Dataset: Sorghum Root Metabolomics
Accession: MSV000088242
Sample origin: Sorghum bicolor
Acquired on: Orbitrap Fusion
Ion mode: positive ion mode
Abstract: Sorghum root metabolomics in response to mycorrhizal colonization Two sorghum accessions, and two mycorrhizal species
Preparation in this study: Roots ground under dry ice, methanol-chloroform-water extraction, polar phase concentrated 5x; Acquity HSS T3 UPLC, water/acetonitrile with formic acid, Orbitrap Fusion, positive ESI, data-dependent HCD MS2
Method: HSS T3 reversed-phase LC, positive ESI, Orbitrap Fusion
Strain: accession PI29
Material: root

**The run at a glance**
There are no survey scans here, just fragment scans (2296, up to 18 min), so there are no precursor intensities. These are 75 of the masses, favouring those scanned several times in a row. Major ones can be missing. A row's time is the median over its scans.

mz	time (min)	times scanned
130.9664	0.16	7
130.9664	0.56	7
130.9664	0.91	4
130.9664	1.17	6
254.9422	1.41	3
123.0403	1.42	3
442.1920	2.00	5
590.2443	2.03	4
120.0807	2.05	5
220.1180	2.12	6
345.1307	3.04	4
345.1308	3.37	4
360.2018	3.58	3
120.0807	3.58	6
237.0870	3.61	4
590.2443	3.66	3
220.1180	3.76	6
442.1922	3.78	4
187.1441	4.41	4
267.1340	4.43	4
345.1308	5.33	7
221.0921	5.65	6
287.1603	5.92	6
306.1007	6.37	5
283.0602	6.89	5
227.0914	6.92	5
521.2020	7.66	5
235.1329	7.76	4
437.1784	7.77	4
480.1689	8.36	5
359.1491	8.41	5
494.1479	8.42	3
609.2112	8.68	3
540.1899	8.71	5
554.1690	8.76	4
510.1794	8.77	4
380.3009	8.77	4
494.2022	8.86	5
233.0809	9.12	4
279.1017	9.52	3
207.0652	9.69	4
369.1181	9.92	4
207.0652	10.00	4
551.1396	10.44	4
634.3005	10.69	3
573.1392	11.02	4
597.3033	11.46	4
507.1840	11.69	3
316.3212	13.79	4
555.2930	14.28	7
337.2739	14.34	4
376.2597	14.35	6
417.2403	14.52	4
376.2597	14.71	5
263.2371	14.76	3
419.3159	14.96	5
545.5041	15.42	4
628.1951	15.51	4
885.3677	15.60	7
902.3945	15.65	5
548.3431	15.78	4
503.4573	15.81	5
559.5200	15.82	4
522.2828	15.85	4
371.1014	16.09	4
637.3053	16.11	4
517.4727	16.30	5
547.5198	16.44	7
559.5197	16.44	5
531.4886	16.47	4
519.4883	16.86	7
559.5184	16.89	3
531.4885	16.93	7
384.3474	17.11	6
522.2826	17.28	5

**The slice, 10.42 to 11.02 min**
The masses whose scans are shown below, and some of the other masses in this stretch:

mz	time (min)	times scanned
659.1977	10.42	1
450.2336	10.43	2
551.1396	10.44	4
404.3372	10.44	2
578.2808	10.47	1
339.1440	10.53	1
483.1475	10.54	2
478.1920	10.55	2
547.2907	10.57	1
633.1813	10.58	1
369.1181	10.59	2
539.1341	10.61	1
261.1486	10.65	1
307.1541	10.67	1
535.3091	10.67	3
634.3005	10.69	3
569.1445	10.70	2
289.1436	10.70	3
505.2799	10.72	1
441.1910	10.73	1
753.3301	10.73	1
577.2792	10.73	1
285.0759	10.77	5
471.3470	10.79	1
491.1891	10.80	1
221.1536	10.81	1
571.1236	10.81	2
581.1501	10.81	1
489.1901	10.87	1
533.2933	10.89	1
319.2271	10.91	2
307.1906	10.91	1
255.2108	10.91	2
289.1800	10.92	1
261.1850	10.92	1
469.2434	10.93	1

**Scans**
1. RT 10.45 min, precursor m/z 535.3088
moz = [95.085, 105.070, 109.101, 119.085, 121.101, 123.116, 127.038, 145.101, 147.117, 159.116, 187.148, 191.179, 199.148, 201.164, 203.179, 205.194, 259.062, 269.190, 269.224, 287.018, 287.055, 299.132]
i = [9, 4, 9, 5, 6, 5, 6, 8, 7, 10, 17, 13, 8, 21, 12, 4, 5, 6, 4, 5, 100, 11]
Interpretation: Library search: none. Formula: undetermined. Small ions: 159.116 C12H15+, 145.101 C11H13+, 127.038 C6H7O3+, 123.116 C9H15+, 121.101 C9H13+, 109.101 C8H13+, 95.085 C7H11+.

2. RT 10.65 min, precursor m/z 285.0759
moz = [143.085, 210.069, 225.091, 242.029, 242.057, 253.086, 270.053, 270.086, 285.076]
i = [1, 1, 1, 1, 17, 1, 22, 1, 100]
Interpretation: Composition C16H13O5+; not identified further.

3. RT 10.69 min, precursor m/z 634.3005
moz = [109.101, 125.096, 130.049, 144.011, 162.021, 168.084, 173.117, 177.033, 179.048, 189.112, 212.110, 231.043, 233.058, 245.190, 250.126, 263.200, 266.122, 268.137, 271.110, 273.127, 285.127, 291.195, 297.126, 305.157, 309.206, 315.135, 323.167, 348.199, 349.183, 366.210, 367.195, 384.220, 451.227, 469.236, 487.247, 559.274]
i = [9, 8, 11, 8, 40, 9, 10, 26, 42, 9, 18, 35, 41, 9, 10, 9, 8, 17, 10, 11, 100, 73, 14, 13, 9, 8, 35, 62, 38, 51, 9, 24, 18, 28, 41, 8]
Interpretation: Likely formula C28H47N3O11S ([M+H]+, ion C28H48N3O11S+).
Peak assignments: 109.101 = C8H13+ | 125.096 = C8H13O+ | 130.049 = C5H8NO3+ | 144.011 = C5H6NO2S+ | 162.021 = C5H8NO3S+ | 168.084 = C9H14NS+ | 173.117 = C9H17O3+ | 189.112 = C9H17O4+ | 212.110 = C11H18NOS+ | 245.190 = C17H25O+ | 250.126 = C14H20NOS+ | 263.200 = C17H27O2+ | 266.122 = C10H20NO7+ | 268.137 = C14H22NO2S+ | 273.127 = C20H17O+ | 291.195 = C18H27O3+ | 305.157 = C18H25O2S+ | 309.206 = C18H29O4+ | 366.210 = C16H32NO8+ | 367.195 = C16H31O9+ | 384.220 = C20H34NO4S+ | 451.227 = C19H35N2O10+ | 469.236 = C23H37N2O6S+ | 487.247 = C26H37N3O4S+•
Candidates for C28H47N3O11S [M+H]+, with the chance of each: 0.15 CCCCCC(O)C=CC1C(SCC(NC(=O)CCC(N)C(=O)O)C(=O)NCC(=O)O)CC(O)C1CC(O)CCC(=O)O (in silico) | 0.85 something else

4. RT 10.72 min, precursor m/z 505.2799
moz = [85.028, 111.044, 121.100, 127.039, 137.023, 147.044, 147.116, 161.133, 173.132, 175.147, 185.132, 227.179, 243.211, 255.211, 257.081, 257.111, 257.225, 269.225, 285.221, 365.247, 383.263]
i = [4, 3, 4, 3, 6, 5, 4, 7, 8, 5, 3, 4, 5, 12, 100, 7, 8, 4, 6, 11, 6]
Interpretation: Best ion formula, uncertain: C28H41O8+.
Peak assignments: 121.100 = C9H13+ | 137.023 = C7H5O3+ | 147.044 = C9H7O2+ | 147.116 = C11H15+ | 161.133 = C12H17+ | 173.132 = C13H17+ | 175.147 = C13H19+ | 227.179 = C17H23+ | 257.081 = C15H13O4+ | 257.225 = C19H29+ | 269.225 = C20H29+ | 285.221 = C20H29O+

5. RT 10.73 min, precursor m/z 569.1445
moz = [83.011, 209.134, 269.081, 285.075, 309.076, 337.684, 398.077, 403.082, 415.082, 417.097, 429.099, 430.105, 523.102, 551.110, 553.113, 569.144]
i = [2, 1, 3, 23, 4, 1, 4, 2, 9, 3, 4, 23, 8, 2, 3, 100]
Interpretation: Best ion formula, uncertain: C32H25O10+.

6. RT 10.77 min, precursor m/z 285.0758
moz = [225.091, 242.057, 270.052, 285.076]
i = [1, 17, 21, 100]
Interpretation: Tentatively Acacetin, COc1ccc(-c2cc(=O)c3c(O)cc(O)cc3o2)cc1 or a related isomer (C16H12O5, [M+H]+).
Peak assignments: 242.057 = C14H10O4+• | 270.052 = C15H10O5+• | 285.076 = precursor
Candidates for C16H12O5 [M+H]+, with the chance of each: 0.21 Acacetin, COc1ccc(-c2cc(=O)c3c(O)cc(O)cc3o2)cc1 | 0.08 Genkwanin, COc1cc(O)c2c(=O)cc(-c3ccc(O)cc3)oc2c1 | 0.71 something else

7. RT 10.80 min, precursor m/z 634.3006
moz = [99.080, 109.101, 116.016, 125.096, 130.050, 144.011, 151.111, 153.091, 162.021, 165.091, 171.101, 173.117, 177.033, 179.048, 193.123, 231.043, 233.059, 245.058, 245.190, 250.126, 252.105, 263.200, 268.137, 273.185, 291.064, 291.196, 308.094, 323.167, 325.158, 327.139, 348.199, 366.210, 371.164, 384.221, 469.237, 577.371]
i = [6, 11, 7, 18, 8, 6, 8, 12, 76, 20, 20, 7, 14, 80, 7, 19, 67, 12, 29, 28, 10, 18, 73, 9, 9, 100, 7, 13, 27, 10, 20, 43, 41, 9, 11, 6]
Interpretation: Likely formula C28H47N3O11S ([M+H]+, ion C28H48N3O11S+).
Peak assignments: 99.080 = C6H11O+ | 109.101 = C8H13+ | 116.016 = C4H6NOS+ | 125.096 = C8H13O+ | 130.050 = C5H8NO3+ | 144.011 = C5H6NO2S+ | 151.111 = C10H15O+ | 153.091 = C9H13O2+ | 162.021 = C5H8NO3S+ | 165.091 = C10H13O2+ | 171.101 = C9H15O3+ | 173.117 = C9H17O3+ | 245.058 = C9H13N2O4S+ | 245.190 = C17H25O+ | 250.126 = C14H20NOS+ | 252.105 = C13H18NO2S+ | 263.200 = C17H27O2+ | 268.137 = C14H22NO2S+ | 273.185 = C18H25O2+ | 308.094 = C15H18NO4S+ | 327.139 = C11H23N2O9+ | 348.199 = C20H30NO2S+ | 366.210 = C16H32NO8+ | 371.164 = C13H27N2O10+ | 384.221 = C16H34NO9+ | 469.237 = C19H37N2O11+

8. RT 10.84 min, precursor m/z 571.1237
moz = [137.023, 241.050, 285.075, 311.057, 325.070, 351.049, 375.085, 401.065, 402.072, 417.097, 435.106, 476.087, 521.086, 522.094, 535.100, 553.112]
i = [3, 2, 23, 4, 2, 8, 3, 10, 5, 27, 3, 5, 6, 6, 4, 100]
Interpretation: Likely formula C31H22O11 ([M+H]+, ion C31H23O11+).
Peak assignments: 285.075 = C16H13O5+ | 351.049 = C19H11O7+ | 401.065 = C23H13O7+ | 521.086 = C30H17O9+ | 535.100 = C31H19O9+ | 553.112 = C31H21O10+

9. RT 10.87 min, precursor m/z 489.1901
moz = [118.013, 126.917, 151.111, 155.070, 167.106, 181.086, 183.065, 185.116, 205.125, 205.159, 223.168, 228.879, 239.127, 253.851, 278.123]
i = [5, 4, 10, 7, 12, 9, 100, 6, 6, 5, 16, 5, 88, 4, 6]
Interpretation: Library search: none. Candidate ion formulas, none certain: C21H33N2O9S+ 0.23. Small ions: 167.106 C10H15O2+, 155.070 C8H11O3+, 151.111 C10H15O+.

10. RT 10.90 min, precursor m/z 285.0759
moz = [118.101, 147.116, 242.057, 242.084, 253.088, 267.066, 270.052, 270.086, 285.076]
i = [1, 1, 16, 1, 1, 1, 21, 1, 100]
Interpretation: Composition C16H13O5+; not identified further.

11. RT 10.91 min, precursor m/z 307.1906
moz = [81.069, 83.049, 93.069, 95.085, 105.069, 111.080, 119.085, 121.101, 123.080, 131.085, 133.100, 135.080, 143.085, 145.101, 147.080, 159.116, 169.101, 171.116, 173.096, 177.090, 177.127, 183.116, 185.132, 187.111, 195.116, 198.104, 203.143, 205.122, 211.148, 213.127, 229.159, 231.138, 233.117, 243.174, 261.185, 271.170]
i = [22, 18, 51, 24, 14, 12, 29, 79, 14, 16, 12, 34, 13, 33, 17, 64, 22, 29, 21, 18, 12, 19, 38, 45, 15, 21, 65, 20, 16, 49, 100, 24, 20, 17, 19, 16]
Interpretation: Composition C18H27O4+; not identified further.
Peak assignments: 81.069 = C6H9+ | 83.049 = C5H7O+ | 93.069 = C7H9+ | 95.085 = C7H11+ | 105.069 = C8H9+ | 111.080 = C7H11O+ | 119.085 = C9H11+ | 121.101 = C9H13+ | 123.080 = C8H11O+ | 131.085 = C10H11+ | 133.100 = C10H13+ | 135.080 = C9H11O+ | 143.085 = C11H11+ | 145.101 = C11H13+ | 147.080 = C10H11O+ | 159.116 = C12H15+ | 171.116 = C13H15+ | 173.096 = C12H13O+ | 177.090 = C11H13O2+ | 177.127 = C12H17O+ | 185.132 = C14H17+ | 187.111 = C13H15O+ | 195.116 = C15H15+ | 203.143 = C14H19O+ | 205.122 = C13H17O2+ | 211.148 = C16H19+ | 213.127 = C15H17O+ | 229.159 = C16H21O+ | 231.138 = C15H19O2+ | 233.117 = C14H17O3+ | 243.174 = C17H23O+

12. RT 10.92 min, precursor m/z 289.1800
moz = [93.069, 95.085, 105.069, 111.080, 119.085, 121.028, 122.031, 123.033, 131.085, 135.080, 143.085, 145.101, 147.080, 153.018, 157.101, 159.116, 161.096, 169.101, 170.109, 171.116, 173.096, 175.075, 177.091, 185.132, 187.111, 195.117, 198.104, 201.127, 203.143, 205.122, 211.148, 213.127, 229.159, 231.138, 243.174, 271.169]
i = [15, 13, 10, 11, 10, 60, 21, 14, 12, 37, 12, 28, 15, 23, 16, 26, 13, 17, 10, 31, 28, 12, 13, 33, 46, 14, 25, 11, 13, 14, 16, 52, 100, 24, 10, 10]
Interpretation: Composition C18H25O3+; not identified further.
Peak assignments: 93.069 = C7H9+ | 95.085 = C7H11+ | 105.069 = C8H9+ | 111.080 = C7H11O+ | 119.085 = C9H11+ | 121.028 = C7H5O2+ | 131.085 = C10H11+ | 135.080 = C9H11O+ | 143.085 = C11H11+ | 145.101 = C11H13+ | 147.080 = C10H11O+ | 157.101 = C12H13+ | 159.116 = C12H15+ | 161.096 = C11H13O+ | 169.101 = C13H13+ | 171.116 = C13H15+ | 173.096 = C12H13O+ | 175.075 = C11H11O2+ | 177.091 = C11H13O2+ | 185.132 = C14H17+ | 187.111 = C13H15O+ | 195.117 = C15H15+ | 198.104 = C14H14O+• | 201.127 = C14H17O+ | 203.143 = C14H19O+ | 205.122 = C13H17O2+ | 211.148 = C16H19+ | 213.127 = C15H17O+ | 229.159 = C16H21O+ | 231.138 = C15H19O2+ | 243.174 = C17H23O+ | 271.169 = C18H23O2+

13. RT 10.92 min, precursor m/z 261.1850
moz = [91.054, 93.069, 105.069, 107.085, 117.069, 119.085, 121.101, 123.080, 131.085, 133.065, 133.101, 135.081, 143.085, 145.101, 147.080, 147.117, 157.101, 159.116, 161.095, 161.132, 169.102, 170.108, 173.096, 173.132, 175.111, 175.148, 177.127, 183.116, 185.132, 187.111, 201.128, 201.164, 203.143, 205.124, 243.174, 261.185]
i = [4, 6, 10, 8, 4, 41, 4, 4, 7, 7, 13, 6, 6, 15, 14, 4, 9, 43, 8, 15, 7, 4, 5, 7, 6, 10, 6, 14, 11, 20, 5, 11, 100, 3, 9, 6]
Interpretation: Composition C17H25O2+; not identified further.
Peak assignments: 91.054 = C7H7+ | 93.069 = C7H9+ | 105.069 = C8H9+ | 107.085 = C8H11+ | 117.069 = C9H9+ | 119.085 = C9H11+ | 123.080 = C8H11O+ | 131.085 = C10H11+ | 133.065 = C9H9O+ | 133.101 = C10H13+ | 135.081 = C9H11O+ | 143.085 = C11H11+ | 145.101 = C11H13+ | 147.080 = C10H11O+ | 157.101 = C12H13+ | 159.116 = C12H15+ | 161.095 = C11H13O+ | 161.132 = C12H17+ | 173.096 = C12H13O+ | 173.132 = C13H17+ | 175.111 = C12H15O+ | 175.148 = C13H19+ | 177.127 = C12H17O+ | 183.116 = C14H15+ | 185.132 = C14H17+ | 187.111 = C13H15O+ | 201.164 = C15H21+ | 203.143 = C14H19O+ | 243.174 = C17H23O+ | 261.185 = precursor

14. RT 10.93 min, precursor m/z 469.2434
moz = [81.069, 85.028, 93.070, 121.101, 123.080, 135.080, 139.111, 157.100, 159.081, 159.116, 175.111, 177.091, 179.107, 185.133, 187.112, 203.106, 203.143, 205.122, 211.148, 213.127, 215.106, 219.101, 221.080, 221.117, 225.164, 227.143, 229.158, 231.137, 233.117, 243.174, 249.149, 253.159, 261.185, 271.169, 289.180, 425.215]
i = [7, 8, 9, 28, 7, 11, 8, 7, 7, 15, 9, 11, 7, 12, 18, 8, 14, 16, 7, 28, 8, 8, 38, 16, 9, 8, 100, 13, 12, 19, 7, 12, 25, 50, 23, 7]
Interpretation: Composition C24H37O9+; not identified further.
Peak assignments: 81.069 = C6H9+ | 85.028 = C4H5O2+ | 93.070 = C7H9+ | 121.101 = C9H13+ | 123.080 = C8H11O+ | 135.080 = C9H11O+ | 139.111 = C9H15O+ | 157.100 = C12H13+ | 159.081 = C11H11O+ | 159.116 = C12H15+ | 175.111 = C12H15O+ | 177.091 = C11H13O2+ | 179.107 = C11H15O2+ | 185.133 = C14H17+ | 187.112 = C13H15O+ | 203.106 = C13H15O2+ | 203.143 = C14H19O+ | 205.122 = C13H17O2+ | 211.148 = C16H19+ | 213.127 = C15H17O+ | 215.106 = C14H15O2+ | 219.101 = C13H15O3+ | 221.080 = C12H13O4+ | 221.117 = C13H17O3+ | 227.143 = C16H19O+ | 229.158 = C16H21O+ | 231.137 = C15H19O2+ | 233.117 = C14H17O3+ | 243.174 = C17H23O+ | 253.159 = C18H21O+ | 261.185 = C17H25O2+ | 271.169 = C18H23O2+ | 289.180 = C18H25O3+ | 425.215 = C22H33O8+

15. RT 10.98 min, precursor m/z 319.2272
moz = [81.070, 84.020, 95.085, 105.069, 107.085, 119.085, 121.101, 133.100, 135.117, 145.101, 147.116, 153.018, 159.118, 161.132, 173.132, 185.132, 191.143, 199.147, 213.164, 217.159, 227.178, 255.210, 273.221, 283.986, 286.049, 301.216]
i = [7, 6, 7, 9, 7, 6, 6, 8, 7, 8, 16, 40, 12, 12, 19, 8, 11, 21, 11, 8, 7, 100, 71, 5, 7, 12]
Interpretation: Likely formula C20H30O3 ([M+H]+, ion C20H31O3+).
Peak assignments: 81.070 = C6H9+ | 95.085 = C7H11+ | 105.069 = C8H9+ | 107.085 = C8H11+ | 119.085 = C9H11+ | 121.101 = C9H13+ | 133.100 = C10H13+ | 135.117 = C10H15+ | 145.101 = C11H13+ | 147.116 = C11H15+ | 161.132 = C12H17+ | 173.132 = C13H17+ | 185.132 = C14H17+ | 191.143 = C13H19O+ | 199.147 = C15H19+ | 213.164 = C16H21+ | 227.178 = C17H23+ | 255.210 = C19H27+ | 273.221 = C19H29O+ | 301.216 = C20H29O2+
Candidates for C20H30O3 [M+H]+, with the chance of each: 0.12 Isosteviol, CC12CCC3C(CCC4C(C)(C(=O)O)CCCC34C)(CC1=O)C2 | 0.04 Steviol, C=C1CC23CCC4C(C)(C(=O)O)CCCC4(C)C2CCC1(O)C3 | 0.84 something else

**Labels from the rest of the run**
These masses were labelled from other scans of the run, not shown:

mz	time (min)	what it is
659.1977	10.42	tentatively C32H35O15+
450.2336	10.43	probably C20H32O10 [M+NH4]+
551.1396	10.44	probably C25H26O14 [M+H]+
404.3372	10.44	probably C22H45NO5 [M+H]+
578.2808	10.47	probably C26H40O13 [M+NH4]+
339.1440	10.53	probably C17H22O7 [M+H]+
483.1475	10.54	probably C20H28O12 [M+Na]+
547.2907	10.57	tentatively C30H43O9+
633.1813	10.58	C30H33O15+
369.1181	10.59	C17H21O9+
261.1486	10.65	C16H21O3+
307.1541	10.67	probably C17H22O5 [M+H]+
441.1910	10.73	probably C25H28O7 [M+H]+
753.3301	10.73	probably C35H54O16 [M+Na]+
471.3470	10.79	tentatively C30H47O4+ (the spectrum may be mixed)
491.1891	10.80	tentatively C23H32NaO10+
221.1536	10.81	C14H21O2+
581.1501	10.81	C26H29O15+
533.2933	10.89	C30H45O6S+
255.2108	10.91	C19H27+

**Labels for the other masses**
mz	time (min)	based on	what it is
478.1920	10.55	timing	probably [M+NH4]+ of the molecule that gives 483.1475 (C20H28O12)
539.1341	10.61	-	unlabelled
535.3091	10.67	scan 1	unlabelled
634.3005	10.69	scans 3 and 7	probably C28H47N3O11S [M+H]+
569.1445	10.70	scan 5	tentatively C32H25O10+
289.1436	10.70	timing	probably [M+H-H2O]+ of the molecule that gives 307.1541 (C17H22O5)
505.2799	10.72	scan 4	tentatively C28H41O8+
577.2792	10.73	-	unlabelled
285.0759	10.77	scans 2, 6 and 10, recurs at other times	tentatively Acacetin or an isomer, C16H12O5 [M+H]+ (perhaps background, or a peak's tail)
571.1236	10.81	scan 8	probably C31H22O11 [M+H]+
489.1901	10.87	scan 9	unlabelled
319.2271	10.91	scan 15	probably C20H30O3 [M+H]+
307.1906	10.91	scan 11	C18H27O4+
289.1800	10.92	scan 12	C18H25O3+
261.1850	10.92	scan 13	C17H25O2+
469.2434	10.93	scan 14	C24H37O9+

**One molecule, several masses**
- At 10.54 min, 2 masses probably come from one molecule, C20H28O12: 483.1475 [M+Na]+ and 478.1920 [M+NH4]+.
- At 10.67 min, 2 masses probably come from one molecule, C17H22O5: 307.1541 [M+H]+ and 289.1436 [M+H-H2O]+.